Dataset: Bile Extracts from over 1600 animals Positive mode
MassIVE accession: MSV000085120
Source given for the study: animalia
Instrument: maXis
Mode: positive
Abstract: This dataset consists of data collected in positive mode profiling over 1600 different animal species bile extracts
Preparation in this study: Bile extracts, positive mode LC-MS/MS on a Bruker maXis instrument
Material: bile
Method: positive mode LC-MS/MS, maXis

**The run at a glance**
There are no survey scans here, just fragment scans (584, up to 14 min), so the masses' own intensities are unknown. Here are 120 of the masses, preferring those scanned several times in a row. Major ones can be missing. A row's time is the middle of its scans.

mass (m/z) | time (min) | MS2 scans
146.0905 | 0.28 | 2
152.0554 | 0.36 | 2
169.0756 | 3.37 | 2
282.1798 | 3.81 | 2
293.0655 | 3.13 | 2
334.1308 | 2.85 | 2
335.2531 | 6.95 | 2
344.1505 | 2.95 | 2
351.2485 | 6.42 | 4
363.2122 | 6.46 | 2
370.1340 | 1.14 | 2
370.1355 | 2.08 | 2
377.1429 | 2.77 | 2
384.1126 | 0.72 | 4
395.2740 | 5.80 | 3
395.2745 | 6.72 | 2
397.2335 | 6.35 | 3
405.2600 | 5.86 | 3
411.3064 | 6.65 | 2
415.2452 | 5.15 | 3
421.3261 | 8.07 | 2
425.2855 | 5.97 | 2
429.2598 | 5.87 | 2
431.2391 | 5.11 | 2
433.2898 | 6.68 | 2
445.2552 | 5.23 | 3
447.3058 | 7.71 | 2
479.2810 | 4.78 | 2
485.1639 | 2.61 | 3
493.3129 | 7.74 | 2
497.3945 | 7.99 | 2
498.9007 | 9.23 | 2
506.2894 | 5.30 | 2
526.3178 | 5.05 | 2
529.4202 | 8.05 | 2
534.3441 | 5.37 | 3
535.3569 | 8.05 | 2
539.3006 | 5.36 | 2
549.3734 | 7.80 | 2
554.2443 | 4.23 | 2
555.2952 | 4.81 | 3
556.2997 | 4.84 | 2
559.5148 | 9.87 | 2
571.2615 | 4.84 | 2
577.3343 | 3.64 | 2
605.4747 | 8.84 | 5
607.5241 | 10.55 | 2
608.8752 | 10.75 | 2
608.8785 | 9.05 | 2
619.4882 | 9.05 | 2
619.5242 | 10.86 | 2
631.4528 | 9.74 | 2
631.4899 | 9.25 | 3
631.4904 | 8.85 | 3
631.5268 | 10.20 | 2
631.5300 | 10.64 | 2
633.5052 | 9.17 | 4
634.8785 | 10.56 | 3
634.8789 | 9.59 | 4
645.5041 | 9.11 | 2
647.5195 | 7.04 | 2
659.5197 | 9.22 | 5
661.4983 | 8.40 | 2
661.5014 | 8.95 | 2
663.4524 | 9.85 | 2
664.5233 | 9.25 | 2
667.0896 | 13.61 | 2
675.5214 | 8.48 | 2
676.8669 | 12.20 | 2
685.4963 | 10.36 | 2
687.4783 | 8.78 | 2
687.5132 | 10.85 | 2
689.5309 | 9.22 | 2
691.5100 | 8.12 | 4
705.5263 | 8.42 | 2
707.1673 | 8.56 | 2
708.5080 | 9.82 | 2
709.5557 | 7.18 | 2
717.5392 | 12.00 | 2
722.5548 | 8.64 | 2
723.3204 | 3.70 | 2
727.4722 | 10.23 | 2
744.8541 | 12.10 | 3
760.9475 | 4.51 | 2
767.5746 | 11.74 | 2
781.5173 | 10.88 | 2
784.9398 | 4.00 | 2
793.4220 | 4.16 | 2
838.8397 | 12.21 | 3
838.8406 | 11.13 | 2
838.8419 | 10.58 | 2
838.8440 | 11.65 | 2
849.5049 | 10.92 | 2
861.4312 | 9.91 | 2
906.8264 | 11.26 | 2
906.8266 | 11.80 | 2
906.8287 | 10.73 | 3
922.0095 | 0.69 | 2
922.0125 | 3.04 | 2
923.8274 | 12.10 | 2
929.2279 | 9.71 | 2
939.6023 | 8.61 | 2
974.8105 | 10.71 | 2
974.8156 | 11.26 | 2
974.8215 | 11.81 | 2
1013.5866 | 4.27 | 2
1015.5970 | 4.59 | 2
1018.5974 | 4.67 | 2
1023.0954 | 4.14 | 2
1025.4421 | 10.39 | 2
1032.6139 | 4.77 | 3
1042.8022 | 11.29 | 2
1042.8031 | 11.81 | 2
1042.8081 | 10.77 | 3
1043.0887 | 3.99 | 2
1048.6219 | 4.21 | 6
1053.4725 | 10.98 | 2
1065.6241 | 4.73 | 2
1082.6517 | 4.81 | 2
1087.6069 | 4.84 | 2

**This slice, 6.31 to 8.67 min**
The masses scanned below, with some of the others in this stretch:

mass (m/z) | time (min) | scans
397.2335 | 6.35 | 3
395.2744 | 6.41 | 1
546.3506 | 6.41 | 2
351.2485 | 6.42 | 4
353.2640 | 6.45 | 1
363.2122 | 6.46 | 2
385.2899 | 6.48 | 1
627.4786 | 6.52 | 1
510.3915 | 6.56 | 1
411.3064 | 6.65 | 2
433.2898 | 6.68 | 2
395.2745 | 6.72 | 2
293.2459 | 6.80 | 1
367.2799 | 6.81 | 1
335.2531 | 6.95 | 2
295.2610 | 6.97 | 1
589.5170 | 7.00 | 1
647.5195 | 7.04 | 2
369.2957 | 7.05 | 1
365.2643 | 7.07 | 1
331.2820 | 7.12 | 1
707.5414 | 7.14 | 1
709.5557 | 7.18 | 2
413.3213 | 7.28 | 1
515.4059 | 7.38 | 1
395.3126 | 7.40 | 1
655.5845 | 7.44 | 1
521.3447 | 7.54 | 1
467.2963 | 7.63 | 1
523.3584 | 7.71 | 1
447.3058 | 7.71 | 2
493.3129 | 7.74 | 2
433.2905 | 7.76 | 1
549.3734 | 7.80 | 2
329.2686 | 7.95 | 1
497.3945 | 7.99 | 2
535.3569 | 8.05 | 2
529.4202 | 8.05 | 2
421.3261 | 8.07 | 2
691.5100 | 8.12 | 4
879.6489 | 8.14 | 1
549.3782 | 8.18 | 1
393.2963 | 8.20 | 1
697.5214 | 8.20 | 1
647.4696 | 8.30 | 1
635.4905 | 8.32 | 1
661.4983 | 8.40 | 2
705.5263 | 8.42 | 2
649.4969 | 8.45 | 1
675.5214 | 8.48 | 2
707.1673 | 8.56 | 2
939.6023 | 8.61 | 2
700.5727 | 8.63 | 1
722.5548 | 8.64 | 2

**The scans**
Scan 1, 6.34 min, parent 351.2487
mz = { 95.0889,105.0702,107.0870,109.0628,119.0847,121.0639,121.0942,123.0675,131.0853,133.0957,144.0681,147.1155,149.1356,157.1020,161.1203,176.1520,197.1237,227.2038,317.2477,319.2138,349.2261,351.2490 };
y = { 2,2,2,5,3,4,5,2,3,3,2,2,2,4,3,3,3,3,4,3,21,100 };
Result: Fragments with one fitting formula: 133.0957 C5H13N2O2+, 107.0870 C8H11+, 105.0702 C8H9+.

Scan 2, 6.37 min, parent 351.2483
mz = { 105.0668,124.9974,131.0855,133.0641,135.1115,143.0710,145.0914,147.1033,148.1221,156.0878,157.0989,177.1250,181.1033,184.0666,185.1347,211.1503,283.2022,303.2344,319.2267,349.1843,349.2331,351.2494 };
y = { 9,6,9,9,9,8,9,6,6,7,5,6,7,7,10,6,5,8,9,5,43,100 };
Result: Fragments with one fitting formula: 135.1115 C5H15N2O2+, 131.0855 C10H11+.

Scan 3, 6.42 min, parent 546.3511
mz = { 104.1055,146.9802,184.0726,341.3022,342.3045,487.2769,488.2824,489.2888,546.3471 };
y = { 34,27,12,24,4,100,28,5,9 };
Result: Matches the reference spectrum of LPC 18:0: C26H54NO7P, ion [M+Na]+. Branching and the place of the chain on the backbone are not determined. (lysophosphatidylcholine).
Peak formulas, by exact mass: 104.1055 = C5H14NO+; 146.9802 = C2H5NaO4P+; 341.3022 = C21H41O3+; 487.2769 = C23H45NaO7P+ (loss of C3H9N); 546.3471 = precursor

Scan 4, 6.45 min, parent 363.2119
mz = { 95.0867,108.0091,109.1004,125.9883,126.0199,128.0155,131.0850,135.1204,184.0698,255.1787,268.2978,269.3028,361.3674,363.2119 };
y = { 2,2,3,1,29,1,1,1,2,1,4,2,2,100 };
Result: The ion is C19H32NaO5+. Another ion of the same compound would help confirm this.

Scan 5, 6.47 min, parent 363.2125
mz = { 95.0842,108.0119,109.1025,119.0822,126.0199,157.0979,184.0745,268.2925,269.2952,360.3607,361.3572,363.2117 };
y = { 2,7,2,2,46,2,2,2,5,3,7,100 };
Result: The ion is C19H32NaO5+. Another ion of the same compound would help confirm this.

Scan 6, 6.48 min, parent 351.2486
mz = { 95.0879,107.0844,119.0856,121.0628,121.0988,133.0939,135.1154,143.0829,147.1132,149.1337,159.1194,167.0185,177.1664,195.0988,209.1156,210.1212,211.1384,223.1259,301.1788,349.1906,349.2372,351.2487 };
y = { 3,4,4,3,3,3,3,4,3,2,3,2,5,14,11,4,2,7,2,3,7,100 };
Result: Fragments with one fitting formula: 149.1337 C11H17+, 119.0856 C9H11+.

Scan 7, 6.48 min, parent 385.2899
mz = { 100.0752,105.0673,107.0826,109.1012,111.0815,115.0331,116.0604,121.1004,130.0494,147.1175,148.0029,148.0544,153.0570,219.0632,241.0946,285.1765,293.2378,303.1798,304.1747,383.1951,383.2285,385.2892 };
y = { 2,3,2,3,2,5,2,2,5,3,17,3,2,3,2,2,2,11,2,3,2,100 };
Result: Fragments with one fitting formula: 111.0815 C7H11O+, 109.1012 C8H13+.

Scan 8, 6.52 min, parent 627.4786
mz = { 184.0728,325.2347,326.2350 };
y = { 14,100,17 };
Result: A weak lead: MG 14:0, C17H34O4, [2M+Na]+. Another ion of the same compound would help confirm this. Estimated probability 0.54.

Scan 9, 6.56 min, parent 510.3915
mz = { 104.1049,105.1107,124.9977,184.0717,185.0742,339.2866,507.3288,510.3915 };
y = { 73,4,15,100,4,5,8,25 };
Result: Likely formula C26H56NO6P ([M+H]+, ion C26H57NO6P+). Estimated probability 0.82. Class: Glycerophospholipids. A better scan would help confirm this.
Peak formulas, by exact mass: 184.0717 = C5H15NO4P+; 510.3915 = precursor

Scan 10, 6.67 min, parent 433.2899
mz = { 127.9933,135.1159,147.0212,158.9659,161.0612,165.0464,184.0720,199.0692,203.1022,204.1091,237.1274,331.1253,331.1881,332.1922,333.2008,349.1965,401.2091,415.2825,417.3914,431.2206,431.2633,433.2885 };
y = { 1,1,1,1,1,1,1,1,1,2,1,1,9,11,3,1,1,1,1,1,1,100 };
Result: Formula candidates: C21H41N2O7+ 0.41.

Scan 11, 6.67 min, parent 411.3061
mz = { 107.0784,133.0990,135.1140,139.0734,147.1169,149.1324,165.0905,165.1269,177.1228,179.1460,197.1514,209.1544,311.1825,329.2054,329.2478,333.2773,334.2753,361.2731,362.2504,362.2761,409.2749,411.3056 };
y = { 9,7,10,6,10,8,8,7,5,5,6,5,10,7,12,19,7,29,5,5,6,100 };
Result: Tentative composition C24H43O5+. Another ion of the same compound would help confirm this. Estimated probability 0.58.
Peak formulas, by exact mass: 147.1169 = C11H15+; 149.1324 = C11H17+; 165.0905 = C10H13O2+; 165.1269 = C11H17O+; 197.1514 = C12H21O2+; 209.1544 = C13H21O2+; 311.1825 = C17H27O5+ (loss of C7H16); 329.2478 = C22H33O2+; 333.2773 = C22H37O2+ (loss of C2H6O3); 361.2731 = C23H37O3+; 411.3056 = precursor

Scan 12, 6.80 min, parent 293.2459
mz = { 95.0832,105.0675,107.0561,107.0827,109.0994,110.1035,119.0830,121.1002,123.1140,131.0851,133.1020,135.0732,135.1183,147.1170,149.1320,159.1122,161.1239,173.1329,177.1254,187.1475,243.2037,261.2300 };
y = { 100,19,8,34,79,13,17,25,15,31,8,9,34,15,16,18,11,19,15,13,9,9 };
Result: The ion is C19H33O2+. A better scan would help confirm this. Much of the strong signal is not assigned to this ion.

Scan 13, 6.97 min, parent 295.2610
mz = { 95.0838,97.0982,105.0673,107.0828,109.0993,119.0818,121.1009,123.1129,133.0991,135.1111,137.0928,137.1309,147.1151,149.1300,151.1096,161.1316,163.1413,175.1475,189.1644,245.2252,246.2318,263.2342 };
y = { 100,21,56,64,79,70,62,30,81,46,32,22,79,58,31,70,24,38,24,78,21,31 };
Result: Tentative composition C19H35O2+. A better scan would help confirm this. Much of the strong signal is not assigned to this ion.

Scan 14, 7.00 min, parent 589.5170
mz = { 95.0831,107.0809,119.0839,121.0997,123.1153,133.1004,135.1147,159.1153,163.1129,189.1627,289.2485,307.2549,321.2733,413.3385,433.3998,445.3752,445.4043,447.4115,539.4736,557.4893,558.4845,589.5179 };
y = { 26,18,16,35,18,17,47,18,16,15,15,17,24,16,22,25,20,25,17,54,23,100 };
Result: Tentative composition C38H69O4+.

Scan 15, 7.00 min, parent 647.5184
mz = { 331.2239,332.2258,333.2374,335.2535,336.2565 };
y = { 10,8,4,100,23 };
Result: Tentative composition C38H72NaO6+. A better scan would help confirm this. Estimated probability 0.83.
Peak formulas, by exact mass: 333.2374 = C19H34NaO3+; 335.2535 = C19H36NaO3+

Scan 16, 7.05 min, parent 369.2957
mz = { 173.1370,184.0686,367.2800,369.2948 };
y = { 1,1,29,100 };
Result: Likely siloxane background ion. A better scan would help confirm this. Estimated probability 0.93.

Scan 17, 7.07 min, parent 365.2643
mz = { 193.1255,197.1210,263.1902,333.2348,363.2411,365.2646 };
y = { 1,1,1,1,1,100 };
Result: Tentative composition C22H37O4+. A better scan would help confirm this.

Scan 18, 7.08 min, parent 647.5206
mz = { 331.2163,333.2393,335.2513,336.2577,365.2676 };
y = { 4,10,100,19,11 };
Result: The ion is C38H72NaO6+. A better scan would help confirm this. Much of the strong signal is not assigned to this ion.

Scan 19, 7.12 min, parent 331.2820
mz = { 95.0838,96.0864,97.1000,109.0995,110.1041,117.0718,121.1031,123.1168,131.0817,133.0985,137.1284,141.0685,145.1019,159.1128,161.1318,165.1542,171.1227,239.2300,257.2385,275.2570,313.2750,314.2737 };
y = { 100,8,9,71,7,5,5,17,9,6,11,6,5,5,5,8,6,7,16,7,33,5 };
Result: Likely formula C19H38O4 ([M+H]+, ion C19H39O4+). Estimated probability 0.87.
Peak formulas, by exact mass: 95.0838 = C7H11+; 97.1000 = C7H13+; 109.0995 = C8H13+; 123.1168 = C9H15+; 145.1019 = C11H13+; 161.1318 = C12H17+; 275.2570 = C16H35O3+ (loss of C3H4O); 313.2750 = C19H37O3+ (loss of H2O)

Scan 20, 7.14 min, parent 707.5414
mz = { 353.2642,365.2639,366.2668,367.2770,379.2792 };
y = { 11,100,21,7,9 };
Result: Tentative composition C40H76NaO8+. A better scan would help confirm this. Estimated probability 0.72.
Peak formulas, by exact mass: 353.2642 = C19H38NaO4+; 365.2639 = C20H38NaO4+; 379.2792 = C21H40NaO4+

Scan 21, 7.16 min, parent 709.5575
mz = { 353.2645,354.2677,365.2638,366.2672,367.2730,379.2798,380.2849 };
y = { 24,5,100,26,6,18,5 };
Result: Tentative composition C39H79N2NaO5P+. Another ion of the same compound would help confirm this.

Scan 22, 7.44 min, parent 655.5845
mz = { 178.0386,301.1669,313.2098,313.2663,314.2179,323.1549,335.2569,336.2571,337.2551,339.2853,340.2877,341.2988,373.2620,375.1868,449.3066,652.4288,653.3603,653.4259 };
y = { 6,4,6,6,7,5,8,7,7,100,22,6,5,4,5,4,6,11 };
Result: Tentative composition C38H80NaO6+. A better scan would help confirm this. Estimated probability 0.89.

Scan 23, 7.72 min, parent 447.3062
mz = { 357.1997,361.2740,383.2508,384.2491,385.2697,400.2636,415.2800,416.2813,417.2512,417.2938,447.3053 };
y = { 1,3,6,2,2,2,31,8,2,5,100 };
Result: Neutral losses: CH2O to 417.2938, CH4O to 415.2800.

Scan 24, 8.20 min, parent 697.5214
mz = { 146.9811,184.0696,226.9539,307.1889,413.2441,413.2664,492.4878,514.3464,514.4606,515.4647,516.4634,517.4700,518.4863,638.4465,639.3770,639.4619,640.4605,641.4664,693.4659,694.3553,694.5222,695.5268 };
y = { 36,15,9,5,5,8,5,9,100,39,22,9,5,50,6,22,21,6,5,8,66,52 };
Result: [M+Na]+ of SM 32:1;O2, C37H75N2O6P. Estimated probability 0.90.
Peak formulas, by exact mass: 413.2441 = C20H39NaO5P+; 638.4465 = C34H66NNaO6P+ (loss of C3H9N); 640.4605 = C34H68NNaO6P+ (loss of C3H7N)

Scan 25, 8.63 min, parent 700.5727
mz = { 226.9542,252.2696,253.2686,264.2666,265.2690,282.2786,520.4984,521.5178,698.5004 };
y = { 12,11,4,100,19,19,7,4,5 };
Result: The fragments point to hexosylceramide: HexCer 18:1;O2/16:0, C40H77NO8, [M+H]+. Double-bond positions are not determined.
Peak formulas, by exact mass: 252.2696 = C17H34N+; 264.2666 = C18H34N+; 282.2786 = C18H36NO+

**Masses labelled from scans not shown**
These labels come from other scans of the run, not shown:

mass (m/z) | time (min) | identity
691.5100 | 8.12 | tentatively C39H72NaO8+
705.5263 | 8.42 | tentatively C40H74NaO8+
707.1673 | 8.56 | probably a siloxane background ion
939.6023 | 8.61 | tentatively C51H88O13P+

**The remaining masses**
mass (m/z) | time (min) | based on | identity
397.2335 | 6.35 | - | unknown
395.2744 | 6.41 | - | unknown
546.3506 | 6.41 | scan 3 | putatively LPC 18:0, C26H54NO7P [M+Na]+
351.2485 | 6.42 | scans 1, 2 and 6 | unknown
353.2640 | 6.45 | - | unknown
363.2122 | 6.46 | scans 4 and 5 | probably C19H32NaO5+
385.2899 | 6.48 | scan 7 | unknown
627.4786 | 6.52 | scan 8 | tentatively MG 14:0, C17H34O4 [2M+Na]+
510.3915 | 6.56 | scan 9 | probably C26H56NO6P [M+H]+
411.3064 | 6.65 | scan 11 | tentatively C24H43O5+
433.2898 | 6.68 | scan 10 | unknown
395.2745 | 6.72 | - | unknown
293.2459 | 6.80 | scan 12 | probably C19H33O2+ (the spectrum may be mixed)
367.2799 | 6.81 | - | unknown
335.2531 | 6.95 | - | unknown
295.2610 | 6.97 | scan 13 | tentatively C19H35O2+ (the spectrum may be mixed)
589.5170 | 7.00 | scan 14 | tentatively C38H69O4+
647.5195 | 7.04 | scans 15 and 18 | tentatively C38H72NaO6+
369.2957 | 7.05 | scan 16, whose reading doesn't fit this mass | unknown
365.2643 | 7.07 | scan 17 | tentatively C22H37O4+
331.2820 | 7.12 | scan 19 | probably C19H38O4 [M+H]+
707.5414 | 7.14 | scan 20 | tentatively C40H76NaO8+
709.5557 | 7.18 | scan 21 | tentatively C39H79N2NaO5P+
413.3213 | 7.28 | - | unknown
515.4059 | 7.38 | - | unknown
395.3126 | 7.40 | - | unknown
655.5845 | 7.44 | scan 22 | tentatively C38H80NaO6+
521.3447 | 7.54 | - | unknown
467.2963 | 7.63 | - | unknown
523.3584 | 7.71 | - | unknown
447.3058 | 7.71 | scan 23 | unknown
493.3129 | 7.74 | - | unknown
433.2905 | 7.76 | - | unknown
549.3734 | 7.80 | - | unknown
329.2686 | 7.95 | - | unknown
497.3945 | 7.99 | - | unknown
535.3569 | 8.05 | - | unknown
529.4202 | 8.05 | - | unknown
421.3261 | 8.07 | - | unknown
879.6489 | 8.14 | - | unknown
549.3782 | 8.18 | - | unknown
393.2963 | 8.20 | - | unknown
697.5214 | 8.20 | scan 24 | SM 32:1;O2, C37H75N2O6P [M+Na]+
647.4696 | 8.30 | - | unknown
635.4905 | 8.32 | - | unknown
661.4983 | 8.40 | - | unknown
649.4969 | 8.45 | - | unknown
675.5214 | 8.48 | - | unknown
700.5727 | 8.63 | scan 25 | HexCer 18:1;O2/16:0, C40H77NO8 [M+H]+
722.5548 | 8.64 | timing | probably [M+Na]+ of the molecule that gives 700.5727 (HexCer 18:1;O2/16:0)

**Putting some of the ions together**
- At 8.63 min, 2 masses probably come from one molecule, HexCer 18:1;O2/16:0 (C40H77NO8): 700.5727 [M+H]+ and 722.5548 [M+Na]+.